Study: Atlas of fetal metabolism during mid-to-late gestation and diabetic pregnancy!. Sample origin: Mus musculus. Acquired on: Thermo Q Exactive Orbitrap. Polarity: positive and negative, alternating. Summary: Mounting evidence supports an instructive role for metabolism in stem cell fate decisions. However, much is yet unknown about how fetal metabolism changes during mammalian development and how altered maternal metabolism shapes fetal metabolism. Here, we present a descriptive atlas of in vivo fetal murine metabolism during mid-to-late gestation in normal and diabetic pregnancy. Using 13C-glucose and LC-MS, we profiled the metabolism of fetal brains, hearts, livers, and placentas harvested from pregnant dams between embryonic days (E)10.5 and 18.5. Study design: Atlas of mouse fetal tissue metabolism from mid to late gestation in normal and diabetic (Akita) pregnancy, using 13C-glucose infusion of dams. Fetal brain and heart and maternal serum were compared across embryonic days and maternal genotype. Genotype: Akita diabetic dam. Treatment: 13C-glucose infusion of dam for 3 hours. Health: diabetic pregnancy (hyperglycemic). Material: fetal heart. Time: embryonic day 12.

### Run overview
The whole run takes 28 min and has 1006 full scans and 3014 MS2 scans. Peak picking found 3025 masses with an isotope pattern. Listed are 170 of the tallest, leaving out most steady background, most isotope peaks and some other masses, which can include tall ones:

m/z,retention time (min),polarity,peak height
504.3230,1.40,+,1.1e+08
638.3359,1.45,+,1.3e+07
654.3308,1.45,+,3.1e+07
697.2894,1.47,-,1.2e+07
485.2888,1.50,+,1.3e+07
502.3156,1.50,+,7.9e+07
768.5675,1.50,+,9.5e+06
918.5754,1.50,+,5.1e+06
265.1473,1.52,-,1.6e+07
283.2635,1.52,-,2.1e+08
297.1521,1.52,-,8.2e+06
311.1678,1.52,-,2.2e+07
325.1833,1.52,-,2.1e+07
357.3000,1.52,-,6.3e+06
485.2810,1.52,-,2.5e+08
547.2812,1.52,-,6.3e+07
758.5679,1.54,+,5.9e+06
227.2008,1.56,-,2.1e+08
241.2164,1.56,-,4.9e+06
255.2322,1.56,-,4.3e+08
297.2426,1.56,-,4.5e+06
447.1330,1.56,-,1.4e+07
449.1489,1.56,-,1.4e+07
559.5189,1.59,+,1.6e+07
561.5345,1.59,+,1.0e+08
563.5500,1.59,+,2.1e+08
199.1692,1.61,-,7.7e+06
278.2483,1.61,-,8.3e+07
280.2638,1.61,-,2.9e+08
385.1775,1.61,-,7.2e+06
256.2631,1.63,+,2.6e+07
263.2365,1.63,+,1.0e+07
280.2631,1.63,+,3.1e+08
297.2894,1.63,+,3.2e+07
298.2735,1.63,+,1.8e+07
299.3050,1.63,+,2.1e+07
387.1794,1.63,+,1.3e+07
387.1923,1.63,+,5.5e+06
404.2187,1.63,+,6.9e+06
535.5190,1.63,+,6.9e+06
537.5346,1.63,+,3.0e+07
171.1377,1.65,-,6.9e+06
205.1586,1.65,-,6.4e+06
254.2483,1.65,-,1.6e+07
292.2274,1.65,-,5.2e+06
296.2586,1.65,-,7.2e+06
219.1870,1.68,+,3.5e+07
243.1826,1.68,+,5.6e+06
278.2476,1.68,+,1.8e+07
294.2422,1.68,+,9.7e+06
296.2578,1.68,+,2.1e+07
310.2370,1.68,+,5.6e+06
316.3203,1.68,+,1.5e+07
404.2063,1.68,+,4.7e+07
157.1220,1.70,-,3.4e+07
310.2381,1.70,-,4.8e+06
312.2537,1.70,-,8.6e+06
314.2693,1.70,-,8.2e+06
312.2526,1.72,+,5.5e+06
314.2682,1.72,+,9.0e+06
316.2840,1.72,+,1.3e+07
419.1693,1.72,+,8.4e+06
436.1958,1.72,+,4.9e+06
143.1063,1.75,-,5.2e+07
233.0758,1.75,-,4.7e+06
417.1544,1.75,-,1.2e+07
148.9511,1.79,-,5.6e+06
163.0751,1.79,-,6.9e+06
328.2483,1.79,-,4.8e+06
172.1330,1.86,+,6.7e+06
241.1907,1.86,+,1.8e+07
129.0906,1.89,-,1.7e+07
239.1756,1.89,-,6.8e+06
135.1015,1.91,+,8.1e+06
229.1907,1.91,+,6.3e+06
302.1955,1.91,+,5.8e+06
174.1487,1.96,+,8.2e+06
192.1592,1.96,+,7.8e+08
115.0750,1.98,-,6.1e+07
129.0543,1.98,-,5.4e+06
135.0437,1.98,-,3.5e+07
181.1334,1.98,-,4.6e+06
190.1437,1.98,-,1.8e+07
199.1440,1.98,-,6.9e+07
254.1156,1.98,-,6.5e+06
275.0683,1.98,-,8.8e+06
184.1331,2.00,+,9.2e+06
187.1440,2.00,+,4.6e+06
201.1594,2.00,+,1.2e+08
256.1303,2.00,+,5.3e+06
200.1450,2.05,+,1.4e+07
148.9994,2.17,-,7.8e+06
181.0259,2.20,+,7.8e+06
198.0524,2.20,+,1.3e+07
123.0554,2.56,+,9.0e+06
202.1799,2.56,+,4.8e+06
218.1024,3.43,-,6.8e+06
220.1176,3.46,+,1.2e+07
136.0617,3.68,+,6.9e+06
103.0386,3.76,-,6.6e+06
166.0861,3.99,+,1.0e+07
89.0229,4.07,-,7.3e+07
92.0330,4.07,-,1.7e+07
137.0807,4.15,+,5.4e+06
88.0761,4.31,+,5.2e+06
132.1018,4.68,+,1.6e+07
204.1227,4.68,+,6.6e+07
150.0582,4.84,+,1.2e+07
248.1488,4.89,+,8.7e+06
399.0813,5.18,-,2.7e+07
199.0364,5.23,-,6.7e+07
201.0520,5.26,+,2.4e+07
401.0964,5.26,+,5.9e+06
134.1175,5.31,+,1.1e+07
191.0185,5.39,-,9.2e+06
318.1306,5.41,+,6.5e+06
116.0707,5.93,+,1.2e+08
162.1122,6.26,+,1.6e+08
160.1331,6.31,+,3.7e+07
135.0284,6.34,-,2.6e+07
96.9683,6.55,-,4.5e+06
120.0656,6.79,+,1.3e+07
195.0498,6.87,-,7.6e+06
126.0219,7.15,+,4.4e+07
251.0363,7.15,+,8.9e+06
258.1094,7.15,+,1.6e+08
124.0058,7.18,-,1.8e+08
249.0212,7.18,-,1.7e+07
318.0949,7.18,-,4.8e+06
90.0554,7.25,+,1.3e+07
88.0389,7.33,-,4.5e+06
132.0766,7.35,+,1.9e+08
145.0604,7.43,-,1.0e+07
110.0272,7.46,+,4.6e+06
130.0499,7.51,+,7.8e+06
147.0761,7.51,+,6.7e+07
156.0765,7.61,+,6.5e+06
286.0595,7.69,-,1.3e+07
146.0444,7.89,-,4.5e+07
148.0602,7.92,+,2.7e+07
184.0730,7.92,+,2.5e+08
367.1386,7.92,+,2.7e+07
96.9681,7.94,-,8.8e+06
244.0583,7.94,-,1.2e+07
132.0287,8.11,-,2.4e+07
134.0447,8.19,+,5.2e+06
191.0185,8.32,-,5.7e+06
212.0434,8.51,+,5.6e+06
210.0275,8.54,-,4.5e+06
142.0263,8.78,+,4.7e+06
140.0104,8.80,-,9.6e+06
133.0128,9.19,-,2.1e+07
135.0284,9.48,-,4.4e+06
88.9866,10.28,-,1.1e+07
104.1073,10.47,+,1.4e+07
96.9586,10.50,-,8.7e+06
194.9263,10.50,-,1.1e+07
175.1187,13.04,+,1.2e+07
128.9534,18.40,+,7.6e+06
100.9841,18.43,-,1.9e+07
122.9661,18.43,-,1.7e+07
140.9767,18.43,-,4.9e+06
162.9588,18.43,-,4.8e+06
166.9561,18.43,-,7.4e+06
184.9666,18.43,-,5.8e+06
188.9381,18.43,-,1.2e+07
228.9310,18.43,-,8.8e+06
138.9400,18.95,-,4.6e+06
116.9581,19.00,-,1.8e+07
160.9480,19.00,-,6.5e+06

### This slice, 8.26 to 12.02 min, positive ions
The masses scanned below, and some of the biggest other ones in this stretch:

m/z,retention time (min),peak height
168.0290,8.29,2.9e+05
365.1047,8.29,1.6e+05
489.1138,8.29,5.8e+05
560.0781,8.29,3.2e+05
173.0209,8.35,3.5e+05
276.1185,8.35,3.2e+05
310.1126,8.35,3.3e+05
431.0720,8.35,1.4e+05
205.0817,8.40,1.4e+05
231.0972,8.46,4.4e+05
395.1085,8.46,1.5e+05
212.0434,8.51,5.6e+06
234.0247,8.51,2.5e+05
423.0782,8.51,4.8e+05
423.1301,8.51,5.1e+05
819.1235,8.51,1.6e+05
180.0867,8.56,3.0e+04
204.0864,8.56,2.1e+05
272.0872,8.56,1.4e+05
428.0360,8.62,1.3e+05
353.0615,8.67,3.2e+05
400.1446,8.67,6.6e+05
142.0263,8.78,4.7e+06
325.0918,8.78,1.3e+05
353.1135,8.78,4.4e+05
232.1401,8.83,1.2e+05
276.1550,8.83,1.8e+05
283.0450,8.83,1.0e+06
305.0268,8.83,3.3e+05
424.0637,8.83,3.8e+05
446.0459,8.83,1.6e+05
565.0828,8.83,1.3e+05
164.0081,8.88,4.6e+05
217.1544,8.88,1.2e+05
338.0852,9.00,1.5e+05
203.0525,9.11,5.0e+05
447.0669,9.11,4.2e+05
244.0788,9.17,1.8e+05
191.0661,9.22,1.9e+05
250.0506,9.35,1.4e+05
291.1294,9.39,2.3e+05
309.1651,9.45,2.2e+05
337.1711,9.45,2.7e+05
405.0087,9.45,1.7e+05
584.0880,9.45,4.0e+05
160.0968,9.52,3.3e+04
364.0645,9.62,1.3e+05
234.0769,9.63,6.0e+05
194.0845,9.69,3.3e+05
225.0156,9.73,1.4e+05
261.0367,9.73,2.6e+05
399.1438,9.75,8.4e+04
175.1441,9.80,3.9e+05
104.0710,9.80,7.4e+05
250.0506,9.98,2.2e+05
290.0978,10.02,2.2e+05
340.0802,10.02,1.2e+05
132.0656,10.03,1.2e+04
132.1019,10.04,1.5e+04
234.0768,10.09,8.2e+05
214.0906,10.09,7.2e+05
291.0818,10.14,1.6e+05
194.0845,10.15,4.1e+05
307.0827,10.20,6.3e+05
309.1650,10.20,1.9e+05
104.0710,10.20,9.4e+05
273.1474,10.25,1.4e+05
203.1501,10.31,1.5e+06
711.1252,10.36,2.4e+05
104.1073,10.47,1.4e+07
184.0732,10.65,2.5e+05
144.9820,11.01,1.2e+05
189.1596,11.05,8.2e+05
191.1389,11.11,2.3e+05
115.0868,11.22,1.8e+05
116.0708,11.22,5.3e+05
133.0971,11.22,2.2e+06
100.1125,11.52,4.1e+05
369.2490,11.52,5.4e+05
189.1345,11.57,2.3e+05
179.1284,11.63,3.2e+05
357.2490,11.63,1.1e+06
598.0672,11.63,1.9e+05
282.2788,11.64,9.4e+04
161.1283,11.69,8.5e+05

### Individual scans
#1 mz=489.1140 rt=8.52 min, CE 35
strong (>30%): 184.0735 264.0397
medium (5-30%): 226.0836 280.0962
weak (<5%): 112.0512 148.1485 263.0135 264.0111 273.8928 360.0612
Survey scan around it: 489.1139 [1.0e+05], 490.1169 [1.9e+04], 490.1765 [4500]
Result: Citicoline, C14H27N4O11P2, [M]+, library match (level 2). SMILES P(=O)(O)(OCC1OC(n2ccc(N)nc2=O)C(O)C1O)OP(=O)(O)OCC[N+](C)(C)C No standard was run, so an isomer is possible. Belongs to Nucleosides, nucleotides, and analogues / Pyrimidine nucleotides.
Annotated peaks: 112.0512 = C4H6N3O+ (piece *n1ccc(N)nc1=O) | 184.0735 = C5H15NO4P+ phosphocholine head group

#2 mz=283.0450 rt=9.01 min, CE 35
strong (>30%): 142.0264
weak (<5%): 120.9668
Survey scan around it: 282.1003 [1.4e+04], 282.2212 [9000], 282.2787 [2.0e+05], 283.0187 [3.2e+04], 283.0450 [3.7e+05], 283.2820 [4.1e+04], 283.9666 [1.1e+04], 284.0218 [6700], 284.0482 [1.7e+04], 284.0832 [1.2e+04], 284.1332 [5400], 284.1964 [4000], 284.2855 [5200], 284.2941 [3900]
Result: Composition C4H17N2O8P2+; not identified further. A better scan would help confirm this. Estimated probability 0.91.
Annotated peaks: 142.0264 = C2H9NO4P+

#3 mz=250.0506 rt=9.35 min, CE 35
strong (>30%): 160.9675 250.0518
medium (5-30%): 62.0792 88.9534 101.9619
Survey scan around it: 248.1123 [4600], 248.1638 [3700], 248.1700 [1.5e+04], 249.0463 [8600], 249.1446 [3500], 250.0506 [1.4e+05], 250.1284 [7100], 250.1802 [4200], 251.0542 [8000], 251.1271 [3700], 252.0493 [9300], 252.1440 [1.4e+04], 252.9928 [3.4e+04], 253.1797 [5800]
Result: Reads as inorganic or metal-containing ion. Estimated probability 0.65.

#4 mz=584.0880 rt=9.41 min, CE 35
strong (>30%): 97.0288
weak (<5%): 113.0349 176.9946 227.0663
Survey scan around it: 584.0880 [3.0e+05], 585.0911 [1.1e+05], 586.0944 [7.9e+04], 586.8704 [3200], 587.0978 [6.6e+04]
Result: Putatively Uridine diphosphate glucose (C15H24N2O17P2, [M+NH4]+): O=c1ccn(C2OC(COP(=O)(O)OP(=O)(O)OC3OC(CO)C(O)C(O)C3O)C(O)C2O)c(=O)[nH]1 Regioisomers cannot be ruled out by MS2. Compound class: Nucleosides, nucleotides, and analogues > Pyrimidine nucleotides.
Annotated peaks: 97.0288 = C5H5O2+ | 113.0349 = C4H5N2O2+ | 176.9946 = C5H6O5P+ | 227.0663 = C9H11N2O5+

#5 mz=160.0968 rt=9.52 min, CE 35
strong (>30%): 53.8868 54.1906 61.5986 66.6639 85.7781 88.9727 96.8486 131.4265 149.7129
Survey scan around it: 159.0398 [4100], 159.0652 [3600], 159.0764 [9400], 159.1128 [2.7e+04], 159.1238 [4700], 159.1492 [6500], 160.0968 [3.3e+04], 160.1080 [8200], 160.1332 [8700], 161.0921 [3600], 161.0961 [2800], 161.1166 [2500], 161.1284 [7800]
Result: Composition C7H14NO3+; not identified further. A better scan would help confirm this. Some main peaks are unassigned, so the spectrum may be mixed.

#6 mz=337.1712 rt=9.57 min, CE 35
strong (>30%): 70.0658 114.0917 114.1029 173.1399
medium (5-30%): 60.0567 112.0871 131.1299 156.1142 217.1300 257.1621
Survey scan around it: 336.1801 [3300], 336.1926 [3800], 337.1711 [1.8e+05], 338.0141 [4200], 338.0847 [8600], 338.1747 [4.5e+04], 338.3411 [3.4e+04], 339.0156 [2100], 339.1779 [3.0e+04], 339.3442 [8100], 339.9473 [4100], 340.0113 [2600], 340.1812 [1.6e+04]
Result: Best ion formula, uncertain: C12H25N4O7+. Estimated probability 0.64.
Annotated peaks: 70.0658 = C4H8N+ | 112.0871 = C5H10N3+ | 114.0917 = C6H12NO+ | 114.1029 = C5H12N3+ | 131.1299 = C5H15N4+ | 156.1142 = C7H14N3O+ | 173.1399 = C7H17N4O+ | 217.1300 = C8H17N4O3+ | 257.1621 = C11H21N4O3+

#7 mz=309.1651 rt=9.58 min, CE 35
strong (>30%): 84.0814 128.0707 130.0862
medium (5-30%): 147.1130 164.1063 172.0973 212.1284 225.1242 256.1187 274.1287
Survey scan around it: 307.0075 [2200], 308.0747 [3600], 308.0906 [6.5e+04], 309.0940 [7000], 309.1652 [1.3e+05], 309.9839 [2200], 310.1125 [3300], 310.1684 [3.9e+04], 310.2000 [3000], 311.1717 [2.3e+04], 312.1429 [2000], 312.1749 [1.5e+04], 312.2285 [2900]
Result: Tentatively fructosyl-lysine, NC(CCCCNCC(=O)C(O)C(O)C(O)CO)C(=O)O (C12H24N2O7, [M+H]+). Estimated probability 0.51. Likely class: Carboxylic acids and derivatives.
Annotated peaks: 84.0814 = C5H10N+ | 128.0707 = C6H10NO2+ | 130.0862 = C6H12NO2+ | 147.1130 = C6H15N2O2+ | 172.0973 = C8H14NO3+ | 212.1284 = C11H18NO3+ | 225.1242 = C11H17N2O3+ | 256.1187 = C12H18NO5+ | 274.1287 = C12H20NO6+
Structure candidates for C12H24N2O7 [M+H]+, most likely first: fructosyl-lysine, NC(CCCCNCC(=O)C(O)C(O)C(O)CO)C(=O)O: 0.51 | NC(CCCCNC(C=O)C(O)C(O)C(O)CO)C(=O)O: 0.09 | NC(CCCCNC1OC(CO)C(O)C(O)C1O)C(=O)O: 0.07 | NC(CCCCNC1(CO)OC(CO)C(O)C1O)C(=O)O: 0.03 | Glucoselysine, NC(CCCCNC1C(O)OC(CO)C(O)C1O)C(=O)O: 0.03 | something else: 0.27

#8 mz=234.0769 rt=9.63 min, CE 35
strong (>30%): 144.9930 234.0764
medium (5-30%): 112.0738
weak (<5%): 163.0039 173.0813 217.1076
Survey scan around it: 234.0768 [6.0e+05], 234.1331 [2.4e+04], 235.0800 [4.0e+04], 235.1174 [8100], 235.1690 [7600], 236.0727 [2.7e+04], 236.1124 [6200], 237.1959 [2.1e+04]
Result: Tentatively C[N+](C)(CCO)CCCS(=O)(=O)[O-] (C7H17NO4S, [M+Na]+). Estimated probability 0.59. Likely class: Organic sulfonic acids and derivatives.
Annotated peaks: 112.0738 = C4H11NNaO+ | 144.9930 = C3H6NaO3S+ | 163.0039 = C3H8NaO4S+ | 234.0764 = C7H17NNaO4S+ precursor
Structure candidates for C7H17NO4S [M+Na]+, most likely first: C[N+](C)(CCO)CCCS(=O)(=O)[O-]: 0.59 | something else: 0.41

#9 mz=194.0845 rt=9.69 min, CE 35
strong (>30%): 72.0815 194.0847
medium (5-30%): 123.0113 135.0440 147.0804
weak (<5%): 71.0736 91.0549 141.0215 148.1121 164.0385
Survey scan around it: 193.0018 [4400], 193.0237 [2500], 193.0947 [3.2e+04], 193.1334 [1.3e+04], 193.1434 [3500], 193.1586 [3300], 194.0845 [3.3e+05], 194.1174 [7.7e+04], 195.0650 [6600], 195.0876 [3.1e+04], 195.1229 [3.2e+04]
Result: Best ion formula, uncertain: C7H16NO3S+. Estimated probability 0.77.
Annotated peaks: 72.0815 = C4H10N+ | 91.0549 = C7H7+ | 123.0113 = C3H7O3S+ | 194.0847 = C7H16NO3S+ precursor

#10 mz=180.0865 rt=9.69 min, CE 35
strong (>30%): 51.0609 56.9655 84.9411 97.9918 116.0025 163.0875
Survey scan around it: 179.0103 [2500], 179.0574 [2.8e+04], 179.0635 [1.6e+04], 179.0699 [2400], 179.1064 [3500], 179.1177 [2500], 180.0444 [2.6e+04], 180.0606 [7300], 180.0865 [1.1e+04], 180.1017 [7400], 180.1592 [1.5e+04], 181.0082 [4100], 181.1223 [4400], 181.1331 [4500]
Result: Best ion formula, uncertain: C6H14NO5+. A better scan would help confirm this. Some main peaks are unassigned, so the spectrum may be mixed. The spectrum may be mixed.

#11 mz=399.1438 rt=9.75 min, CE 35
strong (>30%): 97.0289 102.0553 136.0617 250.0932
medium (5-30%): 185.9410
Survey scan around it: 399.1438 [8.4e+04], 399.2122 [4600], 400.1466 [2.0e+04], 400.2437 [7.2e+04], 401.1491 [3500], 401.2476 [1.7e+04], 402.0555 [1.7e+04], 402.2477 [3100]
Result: Composition C15H23N6O5S+; not identified further. Estimated probability 1.00. Likely class: 5'-deoxyribonucleosides.
Annotated peaks: 97.0289 = C5H5O2+ | 102.0553 = C4H8NO2+ | 250.0932 = C10H12N5O3+

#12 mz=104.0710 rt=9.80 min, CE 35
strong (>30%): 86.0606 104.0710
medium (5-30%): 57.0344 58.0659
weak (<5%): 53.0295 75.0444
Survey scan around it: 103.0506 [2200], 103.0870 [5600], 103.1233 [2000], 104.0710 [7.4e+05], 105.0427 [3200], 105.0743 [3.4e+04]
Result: Tentatively 3-aminoisobutanoic acid, CC(CN)C(=O)O (C4H9NO2, [M+H]+). Estimated probability 0.62.
Annotated peaks: 57.0344 = C3H5O+ | 58.0659 = C3H8N+ | 86.0606 = C4H8NO+ | 104.0710 = C4H10NO2+ precursor
Structure candidates for C4H9NO2 [M+H]+, most likely first: 3-aminoisobutanoic acid, CC(CN)C(=O)O: 0.62 | something else: 0.38

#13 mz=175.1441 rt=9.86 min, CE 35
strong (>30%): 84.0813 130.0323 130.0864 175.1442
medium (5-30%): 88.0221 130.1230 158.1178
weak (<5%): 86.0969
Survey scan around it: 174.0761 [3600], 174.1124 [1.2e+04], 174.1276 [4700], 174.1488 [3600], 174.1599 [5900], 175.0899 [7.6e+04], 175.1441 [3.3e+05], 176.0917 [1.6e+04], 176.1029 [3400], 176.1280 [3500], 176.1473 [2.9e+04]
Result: Likely formula C8H18N2O2 ([M+H]+, ion C8H19N2O2+). Estimated probability 0.81. Likely class: Carboxylic acids and derivatives.
Annotated peaks: 84.0813 = C5H10N+ | 130.0864 = C6H12NO2+ | 130.1230 = C7H16NO+ | 158.1178 = C8H16NO2+ | 175.1442 = C8H19N2O2+ precursor
Structure candidates for C8H18N2O2 [M+H]+, most likely first: N6,N6-Dimethyllysine, CN(C)CCCCC(N)C(=O)O: 0.38 | 2-amino-6-(ethylamino)hexanoic acid, CCNCCCCC(N)C(=O)O: 0.05 | something else: 0.57

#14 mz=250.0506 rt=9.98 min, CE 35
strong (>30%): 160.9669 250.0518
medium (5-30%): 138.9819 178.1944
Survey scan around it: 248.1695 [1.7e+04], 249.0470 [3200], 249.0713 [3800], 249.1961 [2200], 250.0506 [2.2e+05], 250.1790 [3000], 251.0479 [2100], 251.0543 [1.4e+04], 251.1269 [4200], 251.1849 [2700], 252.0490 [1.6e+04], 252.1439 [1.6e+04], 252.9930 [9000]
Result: Composition C7H17KNO4S+; not identified further. Another ion of the same compound would help confirm this. Estimated probability 0.98.
Annotated peaks: 160.9669 = C3H6KO3S+ | 250.0518 = C7H17KNO4S+ precursor

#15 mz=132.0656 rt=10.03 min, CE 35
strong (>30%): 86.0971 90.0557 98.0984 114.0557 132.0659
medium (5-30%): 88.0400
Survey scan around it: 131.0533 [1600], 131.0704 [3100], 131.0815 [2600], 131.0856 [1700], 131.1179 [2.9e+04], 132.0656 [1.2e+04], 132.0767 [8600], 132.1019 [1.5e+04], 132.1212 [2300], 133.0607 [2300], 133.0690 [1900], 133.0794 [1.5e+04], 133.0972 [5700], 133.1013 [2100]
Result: Tentatively N-acetylalanine, CC(=O)NC(C)C(=O)O (C5H9NO3, [M+H]+). The spectrum may be mixed.

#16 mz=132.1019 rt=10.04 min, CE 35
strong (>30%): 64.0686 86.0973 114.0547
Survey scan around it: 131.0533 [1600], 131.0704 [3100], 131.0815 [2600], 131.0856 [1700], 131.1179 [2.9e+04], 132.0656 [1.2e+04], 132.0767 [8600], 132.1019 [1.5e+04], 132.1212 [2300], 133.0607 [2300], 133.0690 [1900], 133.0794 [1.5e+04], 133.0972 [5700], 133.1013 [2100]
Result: Likely formula C6H13NO2 ([M+H]+, ion C6H14NO2+). Estimated probability 0.80. Likely class: Carboxylic acids and derivatives. The spectrum may be mixed.
Annotated peaks: 86.0973 = C5H12N+
Structure candidates for C6H13NO2 [M+H]+, most likely first: Leucine, CC(C)CC(N)C(=O)O: 0.27 | Isoleucine, CCC(C)C(N)C(=O)O: 0.06 | something else: 0.67

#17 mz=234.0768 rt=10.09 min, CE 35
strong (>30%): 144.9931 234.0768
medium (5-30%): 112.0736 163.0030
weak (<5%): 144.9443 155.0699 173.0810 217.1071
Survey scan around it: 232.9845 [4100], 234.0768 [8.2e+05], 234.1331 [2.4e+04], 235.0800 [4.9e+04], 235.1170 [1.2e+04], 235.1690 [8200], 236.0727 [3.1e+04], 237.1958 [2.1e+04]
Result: Tentatively C[N+](C)(CCO)CCCS(=O)(=O)[O-] (C7H17NO4S, [M+Na]+). Estimated probability 0.58. Likely class: Organic sulfonic acids and derivatives.
Annotated peaks: 112.0736 = C4H11NNaO+ | 144.9931 = C3H6NaO3S+ | 234.0768 = C7H17NNaO4S+ precursor
Structure candidates for C7H17NO4S [M+Na]+, most likely first: C[N+](C)(CCO)CCCS(=O)(=O)[O-]: 0.58 | something else: 0.42

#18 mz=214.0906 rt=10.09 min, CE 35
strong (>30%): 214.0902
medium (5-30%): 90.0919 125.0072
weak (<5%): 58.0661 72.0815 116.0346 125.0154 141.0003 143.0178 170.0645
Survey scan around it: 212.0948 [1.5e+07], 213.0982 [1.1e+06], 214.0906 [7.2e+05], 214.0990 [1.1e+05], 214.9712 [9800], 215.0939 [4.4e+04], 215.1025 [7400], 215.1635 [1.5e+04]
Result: Best ion formula, uncertain: C7H18NO4S+. The selected precursor is its M+2 isotope peak. Estimated probability 0.89.

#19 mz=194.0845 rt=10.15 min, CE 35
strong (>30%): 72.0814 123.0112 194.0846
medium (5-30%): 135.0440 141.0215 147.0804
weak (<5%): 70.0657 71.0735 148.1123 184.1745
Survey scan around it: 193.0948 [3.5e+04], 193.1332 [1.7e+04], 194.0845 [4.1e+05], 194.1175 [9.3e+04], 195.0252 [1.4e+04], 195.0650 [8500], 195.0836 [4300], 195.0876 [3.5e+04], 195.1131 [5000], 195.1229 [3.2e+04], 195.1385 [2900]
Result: Best ion formula, uncertain: C7H16NO3S+. Estimated probability 0.77.
Annotated peaks: 72.0814 = C4H10N+ | 123.0112 = C3H7O3S+ | 194.0846 = C7H16NO3S+ precursor

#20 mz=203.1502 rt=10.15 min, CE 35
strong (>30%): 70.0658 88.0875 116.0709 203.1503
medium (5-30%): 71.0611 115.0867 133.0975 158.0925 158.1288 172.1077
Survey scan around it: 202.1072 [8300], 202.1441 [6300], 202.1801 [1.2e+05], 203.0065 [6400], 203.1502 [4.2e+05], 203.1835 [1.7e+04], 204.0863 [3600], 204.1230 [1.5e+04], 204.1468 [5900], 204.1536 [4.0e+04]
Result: Tentatively Symmetric dimethylarginine, CN=C(NC)NCCCC(N)C(=O)O (C8H18N4O2, [M+H]+). Estimated probability 0.53. Likely class: Carboxylic acids and derivatives.
Annotated peaks: 70.0658 = C4H8N+ | 71.0611 = C3H7N2+ | 88.0875 = C3H10N3+ | 115.0867 = C5H11N2O+ | 116.0709 = C5H10NO2+ | 133.0975 = C5H13N2O2+ | 158.0925 = C6H12N3O2+ | 158.1288 = C7H16N3O+ | 172.1077 = C7H14N3O2+ | 203.1503 = C8H19N4O2+ precursor
Structure candidates for C8H18N4O2 [M+H]+, most likely first: Symmetric dimethylarginine, CN=C(NC)NCCCC(N)C(=O)O: 0.53 | N,N-dimethylarginine, [H]N=C(NCCCC(N)C(=O)O)N(C)C: 0.12 | something else: 0.35

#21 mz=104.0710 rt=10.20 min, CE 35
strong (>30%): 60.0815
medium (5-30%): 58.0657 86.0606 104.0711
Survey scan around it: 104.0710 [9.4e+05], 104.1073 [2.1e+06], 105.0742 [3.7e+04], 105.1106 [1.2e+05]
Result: Likely formula C4H9NO2 ([M+H]+, ion C4H10NO2+). Estimated probability 0.84. The spectrum may be mixed.
Annotated peaks: 58.0657 = C3H8N+ | 60.0815 = C3H10N+ | 86.0606 = C4H8NO+ | 104.0711 = C4H10NO2+ precursor
Structure candidates for C4H9NO2 [M+H]+, most likely first: gamma-Aminobutyric acid, NCCCC(=O)O: 0.06 | propylcarbamic acid, CCCNC(=O)O: 0.06 | 3-aminoisobutanoic acid, CC(CN)C(=O)O: 0.03 | HBA, CC(O)CC(N)=O: 0.03 | something else: 0.82

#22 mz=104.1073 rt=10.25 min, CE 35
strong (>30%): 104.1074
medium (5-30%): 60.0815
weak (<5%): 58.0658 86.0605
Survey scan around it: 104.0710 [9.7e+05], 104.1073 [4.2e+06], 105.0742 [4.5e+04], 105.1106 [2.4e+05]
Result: [M]+ of C5H14NO: Choline, C[N+](C)(C)CCO. Estimated probability 0.92. Likely class: Organonitrogen compounds.
Annotated peaks: 58.0658 = C3H8N+ dimethyliminium | 60.0815 = C3H10N+ protonated trimethylamine | 104.1074 = C5H14NO+ precursor
Structure candidates for C5H14NO [M]+, most likely first: Choline, C[N+](C)(C)CCO: 0.92 | something else: 0.08

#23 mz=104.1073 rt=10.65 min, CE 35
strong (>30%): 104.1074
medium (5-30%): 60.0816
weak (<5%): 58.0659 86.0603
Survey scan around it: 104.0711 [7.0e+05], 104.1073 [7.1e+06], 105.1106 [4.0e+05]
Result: [M]+ of C5H14NO: Choline, C[N+](C)(C)CCO. Estimated probability 0.93. Likely class: Organonitrogen compounds.
Annotated peaks: 58.0659 = C3H8N+ dimethyliminium | 60.0816 = C3H10N+ protonated trimethylamine | 104.1074 = C5H14NO+ precursor
Structure candidates for C5H14NO [M]+, most likely first: Choline, C[N+](C)(C)CCO: 0.93 | something else: 0.07

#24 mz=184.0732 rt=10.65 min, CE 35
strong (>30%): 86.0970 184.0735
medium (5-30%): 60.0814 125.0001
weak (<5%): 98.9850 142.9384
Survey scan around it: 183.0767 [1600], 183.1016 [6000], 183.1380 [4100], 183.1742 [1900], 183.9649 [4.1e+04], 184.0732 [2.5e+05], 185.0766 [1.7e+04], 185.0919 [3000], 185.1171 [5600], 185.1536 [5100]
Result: [M]+ of C5H15NO4P: Phosphocholine, C[N+](C)(C)CCOP(=O)([O-])O. Estimated probability 0.96.
Annotated peaks: 60.0814 = C3H10N+ protonated trimethylamine | 86.0970 = C5H12N+ | 125.0001 = C2H6O4P+ | 184.0735 = C5H15NO4P+ precursor
Structure candidates for C5H14NO4P [M]+, most likely first: Phosphocholine, C[N+](C)(C)CCOP(=O)([O-])O: 0.96 | something else: 0.04

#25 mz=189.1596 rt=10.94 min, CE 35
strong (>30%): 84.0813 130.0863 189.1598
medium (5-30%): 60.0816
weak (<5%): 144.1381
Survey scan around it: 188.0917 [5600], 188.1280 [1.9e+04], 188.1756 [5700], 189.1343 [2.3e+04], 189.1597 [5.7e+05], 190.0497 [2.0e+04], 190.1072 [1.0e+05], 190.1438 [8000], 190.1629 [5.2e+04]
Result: Composition C9H21N2O2+; not identified further. Estimated probability 1.00. Likely class: Carboxylic acids and derivatives.
Annotated peaks: 60.0816 = C3H10N+ | 84.0813 = C5H10N+ | 130.0863 = C6H12NO2+ | 189.1598 = C9H21N2O2+ precursor

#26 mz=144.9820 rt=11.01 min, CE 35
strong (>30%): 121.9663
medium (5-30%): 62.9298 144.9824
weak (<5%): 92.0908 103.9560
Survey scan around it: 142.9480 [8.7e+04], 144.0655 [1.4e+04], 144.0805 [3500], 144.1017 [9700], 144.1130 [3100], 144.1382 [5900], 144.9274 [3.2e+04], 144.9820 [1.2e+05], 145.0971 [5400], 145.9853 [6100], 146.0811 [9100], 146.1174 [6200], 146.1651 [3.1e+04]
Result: Reads as inorganic or metal-containing ion. Estimated probability 0.80.

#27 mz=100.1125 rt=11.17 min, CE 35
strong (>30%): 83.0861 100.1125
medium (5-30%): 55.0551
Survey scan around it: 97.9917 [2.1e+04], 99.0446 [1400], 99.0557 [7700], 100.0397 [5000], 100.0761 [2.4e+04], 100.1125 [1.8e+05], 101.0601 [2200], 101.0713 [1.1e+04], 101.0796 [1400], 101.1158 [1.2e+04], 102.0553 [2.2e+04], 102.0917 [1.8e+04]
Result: Composition C6H14N+; not identified further. Estimated probability 1.00. Likely class: Organonitrogen compounds.
Annotated peaks: 55.0551 = C4H7+ | 83.0861 = C6H11+ | 100.1125 = C6H14N+ precursor

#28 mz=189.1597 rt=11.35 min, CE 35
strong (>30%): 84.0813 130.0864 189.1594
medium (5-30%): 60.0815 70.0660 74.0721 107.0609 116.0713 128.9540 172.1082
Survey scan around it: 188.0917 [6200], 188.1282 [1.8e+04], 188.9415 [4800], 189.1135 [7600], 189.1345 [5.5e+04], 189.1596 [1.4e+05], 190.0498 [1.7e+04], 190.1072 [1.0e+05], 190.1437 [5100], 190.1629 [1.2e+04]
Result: Composition C9H21N2O2+; not identified further. Estimated probability 1.00. Likely class: Carboxylic acids and derivatives.
Annotated peaks: 60.0815 = C3H10N+ | 70.0660 = C4H8N+ | 84.0813 = C5H10N+ | 116.0713 = C5H10NO2+ | 130.0864 = C6H12NO2+ | 189.1594 = C9H21N2O2+ precursor

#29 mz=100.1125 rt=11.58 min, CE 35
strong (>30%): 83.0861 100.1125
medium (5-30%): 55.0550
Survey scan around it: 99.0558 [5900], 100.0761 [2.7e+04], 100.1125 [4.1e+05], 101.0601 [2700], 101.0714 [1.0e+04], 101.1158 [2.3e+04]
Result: Composition C6H14N+; not identified further. Estimated probability 1.00.
Annotated peaks: 55.0550 = C4H7+ | 83.0861 = C6H11+ | 100.1125 = C6H14N+ precursor

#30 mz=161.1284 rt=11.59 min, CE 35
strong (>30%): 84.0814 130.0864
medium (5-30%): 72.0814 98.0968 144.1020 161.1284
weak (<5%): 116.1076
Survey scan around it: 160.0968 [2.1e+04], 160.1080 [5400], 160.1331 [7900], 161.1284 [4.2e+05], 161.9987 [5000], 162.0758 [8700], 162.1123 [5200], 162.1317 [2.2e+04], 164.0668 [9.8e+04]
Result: Putatively N-Methyllysine (C7H16N2O2, [M+H]+): CNCCCCC(N)C(=O)O No standard was run, so an isomer is possible. Belongs to Organic acids and derivatives > Carboxylic acids and derivatives.
Annotated peaks: 84.0814 = C5H10N+ | 98.0968 = C6H12N+ | 116.1076 = C6H14NO+ | 130.0864 = C6H12NO2+ | 144.1020 = C7H14NO2+ | 161.1284 = C7H17N2O2+ precursor

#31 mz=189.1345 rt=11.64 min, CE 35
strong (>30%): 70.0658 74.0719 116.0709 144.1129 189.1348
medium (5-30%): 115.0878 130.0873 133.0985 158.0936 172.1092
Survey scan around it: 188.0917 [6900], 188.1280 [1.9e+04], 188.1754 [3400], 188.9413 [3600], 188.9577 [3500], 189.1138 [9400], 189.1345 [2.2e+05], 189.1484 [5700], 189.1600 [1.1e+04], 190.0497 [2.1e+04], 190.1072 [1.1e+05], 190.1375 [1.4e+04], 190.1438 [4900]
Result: Putatively Targinine (C7H16N4O2, [M+H]+): C(=N)(NC)NCCCC(N)C(=O)O Isomers are not excluded. (Organic acids and derivatives > Carboxylic acids and derivatives).
Annotated peaks: 70.0658 = C4H8N+ | 115.0878 = C5H11N2O+ | 116.0709 = C5H10NO2+ (piece *CCCC(N)C(=O)O) | 133.0985 = C5H13N2O2+ (piece *NCCCC(N)C(=O)O) | 144.1129 = C6H14N3O+ | 158.0936 = C6H12N3O2+ | 172.1092 = C7H14N3O2+ | 189.1348 = C7H17N4O2+ precursor

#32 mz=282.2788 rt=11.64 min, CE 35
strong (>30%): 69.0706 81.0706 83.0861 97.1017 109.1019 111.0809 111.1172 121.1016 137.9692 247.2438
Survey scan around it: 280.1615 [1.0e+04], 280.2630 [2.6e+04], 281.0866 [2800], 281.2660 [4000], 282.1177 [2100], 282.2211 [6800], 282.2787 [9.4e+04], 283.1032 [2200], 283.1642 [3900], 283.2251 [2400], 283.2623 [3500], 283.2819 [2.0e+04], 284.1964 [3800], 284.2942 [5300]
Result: Composition C18H36NO+; not identified further. Estimated probability 0.99.
Annotated peaks: 69.0706 = C5H9+ | 81.0706 = C6H9+ | 83.0861 = C6H11+ | 97.1017 = C7H13+ | 109.1019 = C8H13+ | 111.0809 = C7H11O+ | 111.1172 = C8H15+ | 121.1016 = C9H13+ | 247.2438 = C18H31+

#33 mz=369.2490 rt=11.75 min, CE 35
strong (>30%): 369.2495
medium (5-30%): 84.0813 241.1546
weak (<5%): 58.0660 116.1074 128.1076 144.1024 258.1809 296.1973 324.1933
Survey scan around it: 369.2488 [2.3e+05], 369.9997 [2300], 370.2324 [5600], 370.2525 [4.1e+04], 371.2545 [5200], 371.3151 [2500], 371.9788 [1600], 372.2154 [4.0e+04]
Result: Best ion formula, uncertain: C18H33N4O4+. Estimated probability 0.81.
Annotated peaks: 58.0660 = C3H8N+ | 84.0813 = C5H10N+ | 116.1074 = C6H14NO+ | 128.1076 = C7H14NO+ | 144.1024 = C7H14NO2+ | 241.1546 = C12H21N2O3+ | 258.1809 = C12H24N3O3+ | 296.1973 = C15H26N3O3+ | 324.1933 = C16H26N3O4+ | 369.2495 = C18H33N4O4+ precursor

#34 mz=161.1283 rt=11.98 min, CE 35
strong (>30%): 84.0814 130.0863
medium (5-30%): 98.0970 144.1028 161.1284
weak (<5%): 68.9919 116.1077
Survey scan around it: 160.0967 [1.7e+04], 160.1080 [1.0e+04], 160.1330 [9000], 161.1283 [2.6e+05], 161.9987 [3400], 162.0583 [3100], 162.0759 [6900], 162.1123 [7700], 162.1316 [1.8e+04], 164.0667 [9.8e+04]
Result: [M+H]+ of N-Methyllysine (C7H16N2O2); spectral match. C(CCCC(N)C(=O)O)NC. Compound class: Organic acids and derivatives > Carboxylic acids and derivatives.
Annotated peaks: 84.0814 = C5H10N+ | 98.0970 = C6H12N+ | 116.1077 = C6H14NO+ | 130.0863 = C6H12NO2+ | 144.1028 = C7H14NO2+ | 161.1284 = C7H17N2O2+ precursor

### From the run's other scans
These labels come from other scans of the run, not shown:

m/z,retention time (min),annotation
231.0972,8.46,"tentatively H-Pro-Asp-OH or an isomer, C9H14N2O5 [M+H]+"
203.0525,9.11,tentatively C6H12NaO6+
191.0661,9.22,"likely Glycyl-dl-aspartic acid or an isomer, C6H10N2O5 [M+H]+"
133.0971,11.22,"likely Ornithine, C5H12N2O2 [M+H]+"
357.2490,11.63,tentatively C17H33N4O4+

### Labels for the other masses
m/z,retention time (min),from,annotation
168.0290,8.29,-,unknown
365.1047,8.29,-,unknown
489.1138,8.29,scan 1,"putatively Citicoline, C14H27N4O11P2 [M]+"
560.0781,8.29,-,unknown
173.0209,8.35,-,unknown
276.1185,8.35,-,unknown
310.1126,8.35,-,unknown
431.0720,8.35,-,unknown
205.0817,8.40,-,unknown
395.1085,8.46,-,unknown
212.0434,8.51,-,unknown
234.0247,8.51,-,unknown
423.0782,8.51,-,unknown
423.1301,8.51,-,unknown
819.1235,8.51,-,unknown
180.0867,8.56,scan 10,tentatively C6H14NO5+ (the spectrum may be mixed)
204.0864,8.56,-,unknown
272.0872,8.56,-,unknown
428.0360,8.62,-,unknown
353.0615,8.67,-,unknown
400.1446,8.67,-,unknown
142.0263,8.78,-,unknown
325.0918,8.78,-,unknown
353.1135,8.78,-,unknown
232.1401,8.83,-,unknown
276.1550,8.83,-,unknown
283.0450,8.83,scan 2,probably C4H17N2O8P2+
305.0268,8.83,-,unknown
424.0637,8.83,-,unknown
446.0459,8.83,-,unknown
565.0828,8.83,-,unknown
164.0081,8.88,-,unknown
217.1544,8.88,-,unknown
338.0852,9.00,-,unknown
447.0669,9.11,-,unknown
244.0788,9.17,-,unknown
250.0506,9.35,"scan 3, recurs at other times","probably an inorganic or metal-containing ion (perhaps background, or a peak's tail)"
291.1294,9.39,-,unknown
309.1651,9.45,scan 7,"tentatively fructosyl-lysine, C12H24N2O7 [M+H]+"
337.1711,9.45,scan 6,tentatively C12H25N4O7+
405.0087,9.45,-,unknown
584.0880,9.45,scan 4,"putatively Uridine diphosphate glucose or an isomer, C15H24N2O17P2 [M+NH4]+"
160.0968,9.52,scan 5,probably C7H14NO3+ (the spectrum may be mixed)
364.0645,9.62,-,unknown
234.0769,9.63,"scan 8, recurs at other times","tentatively C[N+](C)(CCO)CCCS(=O)(=O)[O-], C7H17NO4S [M+Na]+, usually a lab contaminant (perhaps background, or a peak's tail)"
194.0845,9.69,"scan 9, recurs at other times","tentatively C7H16NO3S+ (perhaps background, or a peak's tail)"
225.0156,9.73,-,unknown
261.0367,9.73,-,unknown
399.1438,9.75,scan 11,C15H23N6O5S+
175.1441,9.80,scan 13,probably C8H18N2O2 [M+H]+
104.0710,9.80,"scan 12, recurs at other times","tentatively 3-aminoisobutanoic acid, C4H9NO2 [M+H]+ (perhaps background, or a peak's tail)"
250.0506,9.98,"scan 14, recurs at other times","probably C7H17KNO4S+ (perhaps background, or a peak's tail)"
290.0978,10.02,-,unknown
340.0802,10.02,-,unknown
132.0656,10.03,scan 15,"tentatively N-acetylalanine, C5H9NO3 [M+H]+ (the spectrum may be mixed)"
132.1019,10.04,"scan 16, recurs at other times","probably C6H13NO2 [M+H]+ (the spectrum may be mixed) (perhaps background, or a peak's tail)"
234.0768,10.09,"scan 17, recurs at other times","tentatively C[N+](C)(CCO)CCCS(=O)(=O)[O-], C7H17NO4S [M+Na]+, usually a lab contaminant (perhaps background, or a peak's tail)"
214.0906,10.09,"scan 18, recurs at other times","perhaps an isotope peak of C7H18NO4S+ (perhaps background, or a peak's tail)"
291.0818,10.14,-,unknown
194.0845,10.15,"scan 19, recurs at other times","tentatively C7H16NO3S+ (perhaps background, or a peak's tail)"
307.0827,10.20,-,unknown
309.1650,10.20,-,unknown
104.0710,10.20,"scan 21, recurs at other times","probably C4H9NO2 [M+H]+ (the spectrum may be mixed) (perhaps background, or a peak's tail)"
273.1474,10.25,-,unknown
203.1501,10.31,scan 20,"tentatively Symmetric dimethylarginine, C8H18N4O2 [M+H]+"
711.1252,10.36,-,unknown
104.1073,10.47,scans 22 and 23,"Choline, C5H14NO [M]+"
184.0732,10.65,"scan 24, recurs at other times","Phosphocholine, C5H15NO4P [M]+ (perhaps background, or a peak's tail)"
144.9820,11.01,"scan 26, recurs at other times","probably an inorganic or metal-containing ion (perhaps background, or a peak's tail)"
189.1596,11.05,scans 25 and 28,C9H21N2O2+
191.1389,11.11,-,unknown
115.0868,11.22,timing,probably [M+H-H2O]+ of the molecule that gives 133.0971 (likely Ornithine)
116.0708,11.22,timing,probably [M+H-NH3]+ of the molecule that gives 133.0971 (likely Ornithine)
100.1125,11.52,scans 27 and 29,C6H14N+
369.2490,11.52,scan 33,tentatively C18H33N4O4+
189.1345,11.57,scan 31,"putatively Targinine, C7H16N4O2 [M+H]+"
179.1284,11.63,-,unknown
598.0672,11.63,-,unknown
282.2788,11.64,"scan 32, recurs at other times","C18H36NO+ (perhaps background, or a peak's tail)"
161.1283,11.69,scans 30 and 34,"putatively N-Methyllysine, C7H16N2O2 [M+H]+"

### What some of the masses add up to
- At 11.22 min, 3 masses probably come from one molecule, likely Ornithine (C5H12N2O2): 133.0971 [M+H]+, 115.0868 [M+H-H2O]+ and 116.0708 [M+H-NH3]+.